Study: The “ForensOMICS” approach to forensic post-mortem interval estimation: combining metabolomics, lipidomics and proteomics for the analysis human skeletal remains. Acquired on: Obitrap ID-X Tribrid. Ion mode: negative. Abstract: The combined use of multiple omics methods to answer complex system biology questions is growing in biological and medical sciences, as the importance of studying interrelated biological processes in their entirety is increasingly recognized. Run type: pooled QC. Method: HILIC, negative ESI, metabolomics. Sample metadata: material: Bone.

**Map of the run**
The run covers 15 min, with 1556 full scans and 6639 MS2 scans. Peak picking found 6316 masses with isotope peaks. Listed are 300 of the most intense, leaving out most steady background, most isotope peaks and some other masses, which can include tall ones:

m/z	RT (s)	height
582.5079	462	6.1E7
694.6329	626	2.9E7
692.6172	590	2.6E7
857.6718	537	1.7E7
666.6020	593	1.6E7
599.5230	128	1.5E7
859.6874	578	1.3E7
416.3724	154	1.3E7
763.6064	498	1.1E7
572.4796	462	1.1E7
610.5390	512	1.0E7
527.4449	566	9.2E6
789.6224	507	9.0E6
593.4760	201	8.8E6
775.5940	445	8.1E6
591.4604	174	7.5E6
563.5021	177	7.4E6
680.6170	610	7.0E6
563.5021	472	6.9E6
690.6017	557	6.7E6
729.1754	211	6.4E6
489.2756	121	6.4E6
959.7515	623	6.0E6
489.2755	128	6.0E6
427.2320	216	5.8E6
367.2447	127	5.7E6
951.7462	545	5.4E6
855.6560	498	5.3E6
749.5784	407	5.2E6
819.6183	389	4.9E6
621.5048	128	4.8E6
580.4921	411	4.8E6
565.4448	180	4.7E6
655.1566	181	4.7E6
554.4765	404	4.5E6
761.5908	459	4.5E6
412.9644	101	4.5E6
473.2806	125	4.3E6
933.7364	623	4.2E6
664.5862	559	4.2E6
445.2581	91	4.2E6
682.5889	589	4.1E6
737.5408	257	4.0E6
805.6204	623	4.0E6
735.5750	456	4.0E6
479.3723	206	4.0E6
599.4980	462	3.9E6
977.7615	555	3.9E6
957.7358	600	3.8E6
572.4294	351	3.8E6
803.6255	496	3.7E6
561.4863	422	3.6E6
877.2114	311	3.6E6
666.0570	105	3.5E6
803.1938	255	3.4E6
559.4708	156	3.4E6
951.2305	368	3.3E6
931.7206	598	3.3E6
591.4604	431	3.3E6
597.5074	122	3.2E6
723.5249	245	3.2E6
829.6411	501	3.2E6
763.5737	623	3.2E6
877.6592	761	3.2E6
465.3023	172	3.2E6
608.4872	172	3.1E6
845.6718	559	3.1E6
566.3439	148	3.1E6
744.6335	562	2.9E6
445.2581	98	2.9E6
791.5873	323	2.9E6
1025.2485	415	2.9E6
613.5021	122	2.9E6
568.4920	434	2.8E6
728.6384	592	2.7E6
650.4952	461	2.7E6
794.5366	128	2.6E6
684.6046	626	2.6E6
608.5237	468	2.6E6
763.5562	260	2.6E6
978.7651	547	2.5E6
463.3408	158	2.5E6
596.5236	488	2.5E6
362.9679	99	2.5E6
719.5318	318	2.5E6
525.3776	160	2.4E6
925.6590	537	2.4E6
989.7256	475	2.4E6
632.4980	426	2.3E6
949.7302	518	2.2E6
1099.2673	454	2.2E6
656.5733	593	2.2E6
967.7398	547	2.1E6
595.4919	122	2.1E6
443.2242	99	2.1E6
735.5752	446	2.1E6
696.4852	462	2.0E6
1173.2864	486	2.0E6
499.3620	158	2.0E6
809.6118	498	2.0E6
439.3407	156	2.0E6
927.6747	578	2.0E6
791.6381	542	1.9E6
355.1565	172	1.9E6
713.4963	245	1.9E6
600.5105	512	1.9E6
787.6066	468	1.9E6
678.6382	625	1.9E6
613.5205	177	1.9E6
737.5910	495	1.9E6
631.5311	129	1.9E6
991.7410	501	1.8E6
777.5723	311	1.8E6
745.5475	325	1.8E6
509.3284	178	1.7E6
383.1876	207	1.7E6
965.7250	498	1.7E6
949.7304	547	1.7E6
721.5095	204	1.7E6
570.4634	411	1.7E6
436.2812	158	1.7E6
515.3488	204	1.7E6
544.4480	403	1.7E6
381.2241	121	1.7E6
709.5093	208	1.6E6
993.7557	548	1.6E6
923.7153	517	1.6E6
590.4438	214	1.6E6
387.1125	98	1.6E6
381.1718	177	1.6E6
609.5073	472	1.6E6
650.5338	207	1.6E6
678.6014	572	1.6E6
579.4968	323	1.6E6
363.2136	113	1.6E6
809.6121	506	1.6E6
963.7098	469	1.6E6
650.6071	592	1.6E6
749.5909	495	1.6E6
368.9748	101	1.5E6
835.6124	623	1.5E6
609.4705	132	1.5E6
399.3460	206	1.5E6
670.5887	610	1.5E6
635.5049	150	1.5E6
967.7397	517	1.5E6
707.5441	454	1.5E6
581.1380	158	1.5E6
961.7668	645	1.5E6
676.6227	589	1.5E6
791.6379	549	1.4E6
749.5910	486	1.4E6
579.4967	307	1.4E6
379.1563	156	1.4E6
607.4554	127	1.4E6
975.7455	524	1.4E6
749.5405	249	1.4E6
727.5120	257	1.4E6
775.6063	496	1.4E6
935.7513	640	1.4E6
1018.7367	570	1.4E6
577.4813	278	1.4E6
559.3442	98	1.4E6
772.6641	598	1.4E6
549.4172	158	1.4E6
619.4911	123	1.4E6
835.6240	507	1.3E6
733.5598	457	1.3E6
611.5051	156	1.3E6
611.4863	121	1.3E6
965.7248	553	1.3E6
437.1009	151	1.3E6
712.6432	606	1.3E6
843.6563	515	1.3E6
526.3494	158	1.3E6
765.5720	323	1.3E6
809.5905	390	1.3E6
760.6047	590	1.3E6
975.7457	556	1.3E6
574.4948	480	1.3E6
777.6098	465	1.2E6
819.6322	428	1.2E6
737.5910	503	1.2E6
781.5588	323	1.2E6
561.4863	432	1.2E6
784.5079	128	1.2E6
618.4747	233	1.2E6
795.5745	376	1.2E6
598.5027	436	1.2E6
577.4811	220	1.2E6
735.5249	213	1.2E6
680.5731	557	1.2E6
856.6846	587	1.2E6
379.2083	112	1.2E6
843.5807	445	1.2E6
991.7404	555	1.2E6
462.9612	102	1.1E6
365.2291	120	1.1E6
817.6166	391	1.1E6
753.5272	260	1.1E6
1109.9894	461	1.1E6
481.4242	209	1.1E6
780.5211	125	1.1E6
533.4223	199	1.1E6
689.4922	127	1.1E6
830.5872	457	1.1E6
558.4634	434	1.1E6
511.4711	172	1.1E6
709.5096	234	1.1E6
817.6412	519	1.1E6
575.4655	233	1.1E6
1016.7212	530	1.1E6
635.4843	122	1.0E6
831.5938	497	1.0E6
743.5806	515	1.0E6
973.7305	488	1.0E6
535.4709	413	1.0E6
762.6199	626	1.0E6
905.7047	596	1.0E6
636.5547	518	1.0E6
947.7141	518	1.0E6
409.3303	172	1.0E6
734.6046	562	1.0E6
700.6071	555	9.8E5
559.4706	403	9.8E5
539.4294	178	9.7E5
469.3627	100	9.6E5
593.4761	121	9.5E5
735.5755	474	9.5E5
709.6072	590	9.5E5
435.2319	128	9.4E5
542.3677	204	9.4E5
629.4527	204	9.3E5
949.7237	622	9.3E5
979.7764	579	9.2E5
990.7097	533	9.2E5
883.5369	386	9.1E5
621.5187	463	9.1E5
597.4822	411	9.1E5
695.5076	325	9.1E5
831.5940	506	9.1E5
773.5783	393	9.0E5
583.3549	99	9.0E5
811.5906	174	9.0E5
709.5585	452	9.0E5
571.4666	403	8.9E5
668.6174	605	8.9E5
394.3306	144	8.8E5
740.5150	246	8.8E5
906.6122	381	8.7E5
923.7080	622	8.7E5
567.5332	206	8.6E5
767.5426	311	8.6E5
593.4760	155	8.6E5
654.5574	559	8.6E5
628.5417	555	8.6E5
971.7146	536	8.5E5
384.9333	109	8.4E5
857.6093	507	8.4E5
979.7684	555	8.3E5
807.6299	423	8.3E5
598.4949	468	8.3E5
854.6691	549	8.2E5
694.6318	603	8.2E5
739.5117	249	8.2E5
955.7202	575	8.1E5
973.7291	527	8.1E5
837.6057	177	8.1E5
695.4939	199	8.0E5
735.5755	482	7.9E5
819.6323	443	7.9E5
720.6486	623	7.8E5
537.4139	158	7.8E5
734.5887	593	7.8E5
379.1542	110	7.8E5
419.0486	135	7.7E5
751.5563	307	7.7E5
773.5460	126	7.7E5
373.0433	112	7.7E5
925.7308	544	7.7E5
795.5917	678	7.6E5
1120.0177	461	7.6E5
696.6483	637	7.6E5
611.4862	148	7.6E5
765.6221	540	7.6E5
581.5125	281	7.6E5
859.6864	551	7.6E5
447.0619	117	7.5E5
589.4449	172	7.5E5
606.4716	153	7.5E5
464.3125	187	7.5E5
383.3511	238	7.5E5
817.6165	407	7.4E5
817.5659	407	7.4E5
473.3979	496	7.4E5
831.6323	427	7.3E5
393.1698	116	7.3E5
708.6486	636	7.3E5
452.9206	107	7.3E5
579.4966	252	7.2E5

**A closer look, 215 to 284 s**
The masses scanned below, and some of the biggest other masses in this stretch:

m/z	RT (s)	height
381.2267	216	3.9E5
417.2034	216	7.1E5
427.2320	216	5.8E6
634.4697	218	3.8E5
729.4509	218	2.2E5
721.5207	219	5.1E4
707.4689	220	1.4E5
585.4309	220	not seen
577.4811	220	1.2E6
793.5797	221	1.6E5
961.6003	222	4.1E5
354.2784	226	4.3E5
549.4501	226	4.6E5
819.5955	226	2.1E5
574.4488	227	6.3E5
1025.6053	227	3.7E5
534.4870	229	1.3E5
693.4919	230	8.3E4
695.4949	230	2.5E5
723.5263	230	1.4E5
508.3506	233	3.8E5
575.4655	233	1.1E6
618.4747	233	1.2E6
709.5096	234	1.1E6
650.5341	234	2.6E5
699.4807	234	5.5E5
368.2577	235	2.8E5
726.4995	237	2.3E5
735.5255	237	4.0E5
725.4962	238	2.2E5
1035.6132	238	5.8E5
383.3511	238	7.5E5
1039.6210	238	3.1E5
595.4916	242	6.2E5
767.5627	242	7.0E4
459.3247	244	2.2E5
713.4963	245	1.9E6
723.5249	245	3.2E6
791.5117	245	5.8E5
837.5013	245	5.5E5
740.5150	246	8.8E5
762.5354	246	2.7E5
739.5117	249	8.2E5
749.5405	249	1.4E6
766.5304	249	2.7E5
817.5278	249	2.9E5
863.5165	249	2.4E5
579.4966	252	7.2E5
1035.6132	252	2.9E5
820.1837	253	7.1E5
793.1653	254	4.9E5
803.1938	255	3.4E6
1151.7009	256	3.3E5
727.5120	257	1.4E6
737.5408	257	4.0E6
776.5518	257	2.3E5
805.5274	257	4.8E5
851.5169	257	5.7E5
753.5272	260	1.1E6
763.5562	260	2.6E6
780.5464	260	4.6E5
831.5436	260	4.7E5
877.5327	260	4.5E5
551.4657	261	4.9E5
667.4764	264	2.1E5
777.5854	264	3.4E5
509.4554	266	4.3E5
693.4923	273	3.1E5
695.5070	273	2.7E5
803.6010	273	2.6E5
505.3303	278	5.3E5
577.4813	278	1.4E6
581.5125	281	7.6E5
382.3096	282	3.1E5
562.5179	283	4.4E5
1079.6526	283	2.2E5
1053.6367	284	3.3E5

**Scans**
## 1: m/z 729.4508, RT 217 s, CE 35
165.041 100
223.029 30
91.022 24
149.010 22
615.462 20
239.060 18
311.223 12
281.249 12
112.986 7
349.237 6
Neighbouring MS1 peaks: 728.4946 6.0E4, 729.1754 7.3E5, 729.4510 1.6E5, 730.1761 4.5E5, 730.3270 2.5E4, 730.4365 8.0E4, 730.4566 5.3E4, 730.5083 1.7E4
Tentative composition C40H66NaO10-. This ion alone may not settle the call. (p = 0.80) The spectrum may be mixed.
Peak formulas, by exact mass: 112.986: C2H2NaO4-; 149.010: C4H5O6-; 165.041: C5H9O6-; 281.249: C18H33O2-; 311.223: C18H31O4-

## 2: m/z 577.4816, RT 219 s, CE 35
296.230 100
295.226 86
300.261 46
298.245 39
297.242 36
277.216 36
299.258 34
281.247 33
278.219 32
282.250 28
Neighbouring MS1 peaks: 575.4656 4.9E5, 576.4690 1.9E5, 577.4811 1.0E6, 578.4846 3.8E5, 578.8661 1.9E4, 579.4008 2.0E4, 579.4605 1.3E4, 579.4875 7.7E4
Tentative composition C36H65O5-. Some main peaks are unassigned, so the spectrum may be mixed.

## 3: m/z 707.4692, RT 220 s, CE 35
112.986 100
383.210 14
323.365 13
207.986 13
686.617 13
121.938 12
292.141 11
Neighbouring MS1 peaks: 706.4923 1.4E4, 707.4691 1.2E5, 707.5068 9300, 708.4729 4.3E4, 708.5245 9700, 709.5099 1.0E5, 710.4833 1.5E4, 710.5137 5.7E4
Tentative composition C40H67O10-. This scan alone may not settle the call. Some main peaks are unassigned, so the spectrum may be mixed.

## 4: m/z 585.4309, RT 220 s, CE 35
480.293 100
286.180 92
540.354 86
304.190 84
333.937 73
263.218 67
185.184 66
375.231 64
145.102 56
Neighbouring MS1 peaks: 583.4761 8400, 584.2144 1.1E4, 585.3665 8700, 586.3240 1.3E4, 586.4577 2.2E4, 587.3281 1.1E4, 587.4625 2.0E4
Ion formula C34H62ClO5-; adduct and structure open. This ion alone may not settle the call. Some main peaks are unassigned, so the spectrum may be mixed.

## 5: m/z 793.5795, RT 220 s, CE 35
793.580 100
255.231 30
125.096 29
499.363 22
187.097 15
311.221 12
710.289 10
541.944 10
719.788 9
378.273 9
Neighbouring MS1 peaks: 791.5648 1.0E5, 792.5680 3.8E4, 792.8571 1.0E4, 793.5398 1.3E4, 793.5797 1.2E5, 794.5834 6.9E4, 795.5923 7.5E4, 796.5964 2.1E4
Ion C46H81O10-, likely [M-H]- of C46H82O10; structure open. (p = 0.82). Likely class: Glycerolipids. This scan alone may not settle the call.
Peak formulas, by exact mass: 125.096: C8H13O-; 187.097: C9H15O4-; 255.231: C16H31O2-; 311.221: C18H31O4-; 499.363: C28H51O7-; 793.580: C46H81O10- precursor

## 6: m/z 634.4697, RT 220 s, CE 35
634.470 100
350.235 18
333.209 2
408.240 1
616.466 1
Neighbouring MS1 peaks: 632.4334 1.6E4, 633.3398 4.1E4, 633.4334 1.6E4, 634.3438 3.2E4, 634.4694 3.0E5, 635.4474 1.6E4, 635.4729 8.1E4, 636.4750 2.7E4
Tentative composition C34H68NO7S-. (p = 0.65). Likely class: Fatty Acyls.
Peak formulas, by exact mass: 350.235: C17H36NO4S-; 408.240: C19H38NO6S-; 634.470: C34H68NO7S- precursor

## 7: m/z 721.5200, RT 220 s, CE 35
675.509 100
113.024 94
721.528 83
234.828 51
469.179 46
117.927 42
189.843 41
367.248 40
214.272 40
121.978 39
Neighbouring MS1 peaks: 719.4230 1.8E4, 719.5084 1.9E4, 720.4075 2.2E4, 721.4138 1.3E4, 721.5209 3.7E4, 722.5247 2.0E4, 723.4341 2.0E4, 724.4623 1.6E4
Tentative composition C42H73O9-. This scan alone may not settle the call.

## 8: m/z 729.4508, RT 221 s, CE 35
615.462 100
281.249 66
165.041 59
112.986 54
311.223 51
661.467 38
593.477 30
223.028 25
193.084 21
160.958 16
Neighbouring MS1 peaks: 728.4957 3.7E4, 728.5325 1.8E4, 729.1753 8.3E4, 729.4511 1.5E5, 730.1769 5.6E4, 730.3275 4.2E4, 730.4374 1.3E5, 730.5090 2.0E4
Tentative composition C40H66NaO10-. This ion alone may not settle the call. (p = 0.67).
Peak formulas, by exact mass: 112.986: C2H2NaO4-; 165.041: C5H9O6-; 193.084: C9H14NaO3-; 281.249: C18H33O2-; 311.223: C18H31O4-

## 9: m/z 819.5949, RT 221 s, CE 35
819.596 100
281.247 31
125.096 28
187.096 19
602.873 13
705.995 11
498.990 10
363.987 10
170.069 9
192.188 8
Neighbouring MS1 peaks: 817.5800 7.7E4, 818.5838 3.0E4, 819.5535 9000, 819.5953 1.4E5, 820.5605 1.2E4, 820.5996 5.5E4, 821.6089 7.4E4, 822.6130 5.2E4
Tentative composition C48H81O10-.

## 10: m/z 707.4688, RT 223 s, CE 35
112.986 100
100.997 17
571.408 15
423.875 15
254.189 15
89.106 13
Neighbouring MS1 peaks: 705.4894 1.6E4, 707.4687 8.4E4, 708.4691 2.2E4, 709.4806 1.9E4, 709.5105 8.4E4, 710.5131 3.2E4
Tentative composition C40H67O10-. This scan alone may not settle the call. Some main peaks are unassigned, so the spectrum may be mixed.

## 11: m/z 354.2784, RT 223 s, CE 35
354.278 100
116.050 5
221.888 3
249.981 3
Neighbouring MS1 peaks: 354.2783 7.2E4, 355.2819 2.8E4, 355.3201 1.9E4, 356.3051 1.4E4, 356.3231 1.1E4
Ion formula C24H36NO-; adduct and structure open. This scan alone may not settle the call.

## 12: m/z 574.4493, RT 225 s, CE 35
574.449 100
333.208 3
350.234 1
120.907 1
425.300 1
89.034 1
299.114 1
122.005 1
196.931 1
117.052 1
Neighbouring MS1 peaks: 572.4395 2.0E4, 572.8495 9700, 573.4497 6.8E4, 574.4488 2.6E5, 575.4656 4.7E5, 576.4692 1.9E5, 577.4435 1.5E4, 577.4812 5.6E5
Tentative composition C32H64NO5S-. (p = 0.68).
Peak formulas, by exact mass: 122.005: C6H4NS-; 333.208: C17H33O4S-; 350.234: C17H36NO4S-; 574.449: C32H64NO5S- precursor
Candidates for C32H65NO5S [M-H]-, with the chance of each: Sulfobacin B, CC(C)CCCCCCCCCCCC(=O)NC(CS(=O)(=O)O)C(O)CCCCCCCCCCCC(C)C: 23%; other: 77%

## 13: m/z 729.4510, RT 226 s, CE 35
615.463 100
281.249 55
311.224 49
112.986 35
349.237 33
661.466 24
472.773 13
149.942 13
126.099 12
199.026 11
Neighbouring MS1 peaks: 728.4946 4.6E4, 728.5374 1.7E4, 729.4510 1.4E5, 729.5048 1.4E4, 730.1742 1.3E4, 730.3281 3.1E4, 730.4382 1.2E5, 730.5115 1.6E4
Tentative composition C40H66NaO10-. This ion alone may not settle the call. (p = 0.66).
Peak formulas, by exact mass: 112.986: C2H2NaO4-; 199.026: C8H7O6-; 281.249: C18H33O2-; 311.224: C18H31O4-

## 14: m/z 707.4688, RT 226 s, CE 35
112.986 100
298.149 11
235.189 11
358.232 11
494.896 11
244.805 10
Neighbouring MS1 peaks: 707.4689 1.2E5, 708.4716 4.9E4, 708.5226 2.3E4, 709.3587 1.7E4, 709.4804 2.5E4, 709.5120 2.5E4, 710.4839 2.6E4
Tentative composition C40H67O10-. This scan alone may not settle the call. Some main peaks are unassigned, so the spectrum may be mixed.

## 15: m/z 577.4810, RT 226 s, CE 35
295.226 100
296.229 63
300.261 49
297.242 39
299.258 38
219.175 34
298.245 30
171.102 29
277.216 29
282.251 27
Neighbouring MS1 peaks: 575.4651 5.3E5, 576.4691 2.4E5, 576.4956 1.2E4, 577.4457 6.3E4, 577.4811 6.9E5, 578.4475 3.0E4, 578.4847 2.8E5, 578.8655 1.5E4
Ion C36H65O5-, likely [M-H]- of C36H66O5; structure open. (p = 0.77). Likely class: Fatty Acyls.
Peak formulas, by exact mass: 171.102: C9H15O3-; 219.175: C15H23O-; 277.216: C18H29O2-; 295.226: C18H31O3-; 297.242: C18H33O3-; 299.258: C18H35O3-

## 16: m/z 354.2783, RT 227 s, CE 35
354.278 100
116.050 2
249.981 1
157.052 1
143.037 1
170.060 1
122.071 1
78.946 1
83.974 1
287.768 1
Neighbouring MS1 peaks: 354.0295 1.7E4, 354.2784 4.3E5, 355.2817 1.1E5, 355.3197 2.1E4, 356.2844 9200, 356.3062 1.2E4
Ion C24H36NO-, likely [M-H]- of C24H37NO; structure open. This scan alone may not settle the call. (p = 0.88).
Peak formulas, by exact mass: 116.050: C8H6N-; 170.060: C11H8NO-; 354.278: C24H36NO- precursor

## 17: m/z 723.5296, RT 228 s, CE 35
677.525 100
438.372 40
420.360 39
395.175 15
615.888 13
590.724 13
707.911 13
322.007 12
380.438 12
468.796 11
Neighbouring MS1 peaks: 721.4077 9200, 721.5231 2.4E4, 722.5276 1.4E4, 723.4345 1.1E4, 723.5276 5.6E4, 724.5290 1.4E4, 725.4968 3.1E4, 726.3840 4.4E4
Tentative composition C42H73O9-. The selected precursor is its M+2 isotope peak.

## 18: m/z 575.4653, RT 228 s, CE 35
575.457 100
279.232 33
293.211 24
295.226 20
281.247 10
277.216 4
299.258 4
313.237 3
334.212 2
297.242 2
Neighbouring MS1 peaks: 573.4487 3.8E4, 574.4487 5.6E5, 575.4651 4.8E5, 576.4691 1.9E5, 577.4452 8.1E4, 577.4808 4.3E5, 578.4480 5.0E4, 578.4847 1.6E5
Ranked ion formulas (unconfirmed): C36H63O5-, score 0.80. If right, neutral C36H64O5, [M-H]-. If C36H63O5-: fragment formulas: 313.237 C18H33O4-, 299.258 C18H35O3-, 297.242 C18H33O3-, 295.226 C18H31O3-, 293.211 C18H29O3-, 281.247 C18H33O2-, 279.232 C18H31O2-, 277.216 C18H29O2-. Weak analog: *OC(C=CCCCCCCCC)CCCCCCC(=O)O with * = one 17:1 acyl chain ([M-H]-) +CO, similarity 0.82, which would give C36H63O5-.

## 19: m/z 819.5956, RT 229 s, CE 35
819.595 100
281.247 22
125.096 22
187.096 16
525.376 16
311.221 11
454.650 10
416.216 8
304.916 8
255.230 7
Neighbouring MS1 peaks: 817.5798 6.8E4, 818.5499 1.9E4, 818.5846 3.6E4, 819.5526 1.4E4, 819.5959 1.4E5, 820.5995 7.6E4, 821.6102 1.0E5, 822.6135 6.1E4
Tentative composition C48H81O10-.

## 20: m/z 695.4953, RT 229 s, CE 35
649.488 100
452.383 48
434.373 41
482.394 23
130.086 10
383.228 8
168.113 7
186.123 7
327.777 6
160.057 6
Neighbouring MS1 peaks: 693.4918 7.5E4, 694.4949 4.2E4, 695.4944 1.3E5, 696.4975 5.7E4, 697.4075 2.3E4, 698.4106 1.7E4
Tentative composition C37H67N4O8-. (p = 0.62).
Peak formulas, by exact mass: 130.086: C6H12NO2-; 168.113: C8H14N3O-; 186.123: C8H16N3O2-; 383.228: C18H31N4O5-; 434.373: C26H48N3O2-; 452.383: C26H50N3O3-; 649.488: C36H65N4O6- (CH2O2 lost)

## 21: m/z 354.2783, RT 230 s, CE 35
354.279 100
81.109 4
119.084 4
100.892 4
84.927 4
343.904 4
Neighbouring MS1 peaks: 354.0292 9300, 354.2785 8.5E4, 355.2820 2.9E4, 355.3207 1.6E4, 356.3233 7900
Ion formula C24H36NO-; adduct and structure open. This scan alone may not settle the call.

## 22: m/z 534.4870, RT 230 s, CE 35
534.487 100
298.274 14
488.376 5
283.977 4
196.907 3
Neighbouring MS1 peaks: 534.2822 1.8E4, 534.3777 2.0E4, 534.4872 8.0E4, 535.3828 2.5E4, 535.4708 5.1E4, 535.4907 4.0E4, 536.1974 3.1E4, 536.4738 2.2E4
Tentative composition C34H64NO3-. This scan alone may not settle the call. (p = 0.83).
Peak formulas, by exact mass: 298.274: C18H36NO2-; 534.487: C34H64NO3- precursor

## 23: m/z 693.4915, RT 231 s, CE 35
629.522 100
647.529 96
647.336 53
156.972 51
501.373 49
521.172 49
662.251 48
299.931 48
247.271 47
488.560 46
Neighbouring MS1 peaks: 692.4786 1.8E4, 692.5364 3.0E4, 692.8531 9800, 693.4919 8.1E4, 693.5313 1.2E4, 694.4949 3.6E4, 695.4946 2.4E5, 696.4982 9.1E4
Tentative composition C38H68F3O7-. This ion alone may not settle the call. Some main peaks are unassigned, so the spectrum may be mixed.

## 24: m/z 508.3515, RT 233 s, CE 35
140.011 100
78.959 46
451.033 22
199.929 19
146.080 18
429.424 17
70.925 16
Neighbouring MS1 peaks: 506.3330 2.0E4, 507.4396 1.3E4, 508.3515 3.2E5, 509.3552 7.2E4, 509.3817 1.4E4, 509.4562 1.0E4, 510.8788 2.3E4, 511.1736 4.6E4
Ranked ion formulas (unconfirmed): C29H51NO4P-, score 0.57. If right, neutral C29H52NO4P, [M-H]-. If C29H51NO4P-: assigned ions: 140.011 C2H7NO4P-, 78.959 O3P-.

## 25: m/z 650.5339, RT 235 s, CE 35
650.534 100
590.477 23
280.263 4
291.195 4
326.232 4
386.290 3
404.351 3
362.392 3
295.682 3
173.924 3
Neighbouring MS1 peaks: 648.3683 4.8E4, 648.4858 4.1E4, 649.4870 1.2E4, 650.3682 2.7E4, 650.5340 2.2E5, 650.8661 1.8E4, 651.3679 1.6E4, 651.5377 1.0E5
Ranked ion formulas (unconfirmed): C39H72NO6-, score 0.67. If right, neutral C39H73NO6, [M-H]-. If C39H72NO6-: assigned ions: 590.477 C36H64NO5-, 404.351 C26H46NO2-, 386.290 C21H40NO5-, 326.232 C18H32NO4-, 291.195 C18H27O3-, 280.263 C18H34NO-.

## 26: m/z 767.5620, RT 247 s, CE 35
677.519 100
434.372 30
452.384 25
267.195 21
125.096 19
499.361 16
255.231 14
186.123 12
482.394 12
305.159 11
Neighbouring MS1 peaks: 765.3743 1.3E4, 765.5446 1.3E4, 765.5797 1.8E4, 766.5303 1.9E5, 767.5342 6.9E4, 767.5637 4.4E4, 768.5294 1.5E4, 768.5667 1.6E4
Tentative composition C44H79O10-. The spectrum may be mixed.
Peak formulas, by exact mass: 125.096: C8H13O-; 255.231: C16H31O2-; 267.195: C16H27O3-; 305.159: C14H25O7-; 499.361: C28H51O7-

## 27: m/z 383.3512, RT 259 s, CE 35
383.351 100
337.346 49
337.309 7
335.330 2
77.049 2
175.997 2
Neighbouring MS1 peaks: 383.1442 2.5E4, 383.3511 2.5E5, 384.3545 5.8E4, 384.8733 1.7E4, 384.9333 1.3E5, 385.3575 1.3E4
Tentative composition C24H47O3-. (p = 0.66).
Peak formulas, by exact mass: 335.330: C23H43O- (CH4O2 lost); 337.309: C22H41O2- (C2H6O lost); 337.346: C23H45O- (CH2O2 lost); 383.351: C24H47O3- precursor

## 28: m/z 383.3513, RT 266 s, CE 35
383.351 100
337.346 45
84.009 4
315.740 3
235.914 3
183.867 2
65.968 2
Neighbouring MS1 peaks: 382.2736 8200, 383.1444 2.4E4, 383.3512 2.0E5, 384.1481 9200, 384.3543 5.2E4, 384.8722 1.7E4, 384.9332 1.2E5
Tentative composition C24H47O3-. (p = 0.73).
Peak formulas, by exact mass: 337.346: C23H45O- (CH2O2 lost); 383.351: C24H47O3- precursor

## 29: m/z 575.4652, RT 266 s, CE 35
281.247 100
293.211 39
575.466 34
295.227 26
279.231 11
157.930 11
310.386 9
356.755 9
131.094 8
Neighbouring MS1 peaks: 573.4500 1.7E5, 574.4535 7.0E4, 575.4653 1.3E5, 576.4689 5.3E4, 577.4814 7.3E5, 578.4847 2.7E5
Tentative composition C36H63O5-. (p = 0.84).
Peak formulas, by exact mass: 279.231: C18H31O2-; 281.247: C18H33O2-; 293.211: C18H29O3-; 295.227: C18H31O3-; 575.466: C36H63O5- precursor

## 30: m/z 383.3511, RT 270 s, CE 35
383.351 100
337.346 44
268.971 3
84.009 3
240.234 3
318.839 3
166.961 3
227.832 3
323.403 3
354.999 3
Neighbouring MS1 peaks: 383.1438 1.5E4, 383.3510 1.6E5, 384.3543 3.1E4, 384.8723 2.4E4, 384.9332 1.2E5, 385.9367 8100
Tentative composition C24H47O3-. (p = 0.65).
Peak formulas, by exact mass: 337.346: C23H45O- (CH2O2 lost); 383.351: C24H47O3- precursor

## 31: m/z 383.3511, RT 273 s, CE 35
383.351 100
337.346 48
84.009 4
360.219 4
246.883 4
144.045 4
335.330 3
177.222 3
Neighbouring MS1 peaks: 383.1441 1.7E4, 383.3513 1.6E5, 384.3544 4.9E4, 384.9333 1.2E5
Ion formula C24H47O3-; adduct and structure open. This scan alone may not settle the call. (p = 0.94).
Peak formulas, by exact mass: 335.330: C23H43O- (CH4O2 lost); 337.346: C23H45O- (CH2O2 lost); 383.351: C24H47O3- precursor

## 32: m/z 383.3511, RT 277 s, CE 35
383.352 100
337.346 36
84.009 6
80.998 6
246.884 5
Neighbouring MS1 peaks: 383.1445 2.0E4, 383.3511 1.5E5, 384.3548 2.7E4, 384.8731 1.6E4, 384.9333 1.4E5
Ion formula C24H47O3-; adduct and structure open. (p = 0.97). Likely class: Fatty Acyls. This scan alone may not settle the call.
Peak formulas, by exact mass: 337.346: C23H45O- (CH2O2 lost); 383.352: C24H47O3- precursor

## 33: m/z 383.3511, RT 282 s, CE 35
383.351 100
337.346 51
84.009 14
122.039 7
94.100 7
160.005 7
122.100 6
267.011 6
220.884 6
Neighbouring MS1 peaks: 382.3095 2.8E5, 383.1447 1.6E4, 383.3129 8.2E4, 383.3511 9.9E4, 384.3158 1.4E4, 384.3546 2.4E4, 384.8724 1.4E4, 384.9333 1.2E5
Tentative composition C24H47O3-.

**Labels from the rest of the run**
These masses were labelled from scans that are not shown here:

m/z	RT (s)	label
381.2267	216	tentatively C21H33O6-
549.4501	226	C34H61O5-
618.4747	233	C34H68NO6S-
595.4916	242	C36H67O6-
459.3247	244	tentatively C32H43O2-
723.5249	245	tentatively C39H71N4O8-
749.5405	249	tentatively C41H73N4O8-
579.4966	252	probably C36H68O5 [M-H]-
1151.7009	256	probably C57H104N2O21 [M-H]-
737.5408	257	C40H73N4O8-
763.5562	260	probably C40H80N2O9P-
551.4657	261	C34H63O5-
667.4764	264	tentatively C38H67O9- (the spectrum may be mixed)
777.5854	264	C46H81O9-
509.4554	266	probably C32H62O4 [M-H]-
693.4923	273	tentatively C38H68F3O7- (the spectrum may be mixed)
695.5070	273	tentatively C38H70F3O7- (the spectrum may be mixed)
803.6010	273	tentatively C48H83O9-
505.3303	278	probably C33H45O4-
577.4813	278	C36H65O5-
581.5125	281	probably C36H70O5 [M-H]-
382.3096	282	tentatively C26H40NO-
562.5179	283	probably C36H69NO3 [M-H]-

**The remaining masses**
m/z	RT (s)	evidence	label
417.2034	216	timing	probably [M+Cl]- of the molecule that gives 381.2267 (tentatively C21H34O6)
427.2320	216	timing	probably [M+HCOO]- of the molecule that gives 381.2267 (tentatively C21H34O6)
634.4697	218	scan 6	tentatively C34H68NO7S-
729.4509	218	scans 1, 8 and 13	tentatively C40H66NaO10- (the spectrum may be mixed)
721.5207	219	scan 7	tentatively C42H73O9-
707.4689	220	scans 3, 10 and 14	tentatively C40H67O10- (the spectrum may be mixed)
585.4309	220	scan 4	probably C34H62ClO5- (the spectrum may be mixed) (not in the survey scan, so doubtful)
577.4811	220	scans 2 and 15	probably C36H66O5 [M-H]-
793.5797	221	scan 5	probably C46H82O10 [M-H]-
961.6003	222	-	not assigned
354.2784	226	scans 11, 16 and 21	probably C24H37NO [M-H]-
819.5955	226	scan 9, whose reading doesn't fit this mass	not assigned
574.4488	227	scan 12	tentatively C32H64NO5S-
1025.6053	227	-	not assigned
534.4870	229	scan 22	tentatively C34H64NO3-
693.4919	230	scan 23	tentatively C38H68F3O7- (the spectrum may be mixed)
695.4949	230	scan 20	tentatively C37H67N4O8-
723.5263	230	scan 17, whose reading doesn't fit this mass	not assigned
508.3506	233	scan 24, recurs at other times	not assigned (perhaps background, or a peak's tail)
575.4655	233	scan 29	tentatively C36H63O5-
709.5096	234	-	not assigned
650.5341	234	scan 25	not assigned
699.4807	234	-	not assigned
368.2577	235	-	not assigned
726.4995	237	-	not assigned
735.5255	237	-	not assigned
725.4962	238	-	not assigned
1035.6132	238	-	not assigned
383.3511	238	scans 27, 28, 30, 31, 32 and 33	tentatively C24H47O3-
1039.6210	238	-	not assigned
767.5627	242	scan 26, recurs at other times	tentatively C44H79O10- (the spectrum may be mixed) (perhaps background, or a peak's tail)
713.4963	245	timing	probably [M+Cl]- of the molecule that gives 723.5249 (tentatively C38H70N4O6)
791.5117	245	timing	probably [M+HCOO+HCOONa]- of the molecule that gives 723.5249 (tentatively C38H70N4O6)
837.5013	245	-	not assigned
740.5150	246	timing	probably [M+NO3]- of the molecule that gives 723.5249 (tentatively C38H70N4O6)
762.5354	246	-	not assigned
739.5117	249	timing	probably [M+Cl]- of the molecule that gives 749.5405 (tentatively C40H72N4O6)
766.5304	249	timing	probably [M+NO3]- of the molecule that gives 749.5405 (tentatively C40H72N4O6)
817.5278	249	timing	probably [M+HCOO+HCOONa]- of the molecule that gives 749.5405 (tentatively C40H72N4O6)
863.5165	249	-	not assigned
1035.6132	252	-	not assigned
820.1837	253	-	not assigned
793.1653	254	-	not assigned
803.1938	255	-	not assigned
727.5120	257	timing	probably [M+Cl]- of the molecule that gives 737.5408 (C39H72N4O6)
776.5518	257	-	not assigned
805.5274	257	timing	probably [M+HCOO+HCOONa]- of the molecule that gives 737.5408 (C39H72N4O6)
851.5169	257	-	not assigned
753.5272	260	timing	probably [M+Cl]- of the molecule that gives 763.5562 (C39H79N2O7P)
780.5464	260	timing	probably [M+NO3]- of the molecule that gives 763.5562 (C39H79N2O7P)
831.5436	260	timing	probably [M+HCOO+HCOONa]- of the molecule that gives 763.5562 (C39H79N2O7P)
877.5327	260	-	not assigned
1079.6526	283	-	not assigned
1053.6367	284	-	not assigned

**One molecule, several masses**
- At 216 s, 3 masses probably come from one molecule, C21H34O6: 381.2267 [M-H]-, 427.2320 [M+HCOO]- and 417.2034 [M+Cl]-.
- At 245 s, 4 masses probably come from one molecule, C38H70N4O6: 723.5249 [M+HCOO]-, 713.4963 [M+Cl]-, 740.5150 [M+NO3]- and 791.5117 [M+HCOO+HCOONa]-.
- At 249 s, 4 masses probably come from one molecule, C40H72N4O6: 749.5405 [M+HCOO]-, 739.5117 [M+Cl]-, 766.5304 [M+NO3]- and 817.5278 [M+HCOO+HCOONa]-.
- At 257 s, 3 masses probably come from one molecule, C39H72N4O6: 737.5408 [M+HCOO]-, 727.5120 [M+Cl]- and 805.5274 [M+HCOO+HCOONa]-.
- At 260 s, 4 masses probably come from one molecule, C39H79N2O7P: 763.5562 [M+HCOO]-, 753.5272 [M+Cl]-, 780.5464 [M+NO3]- and 831.5436 [M+HCOO+HCOONa]-.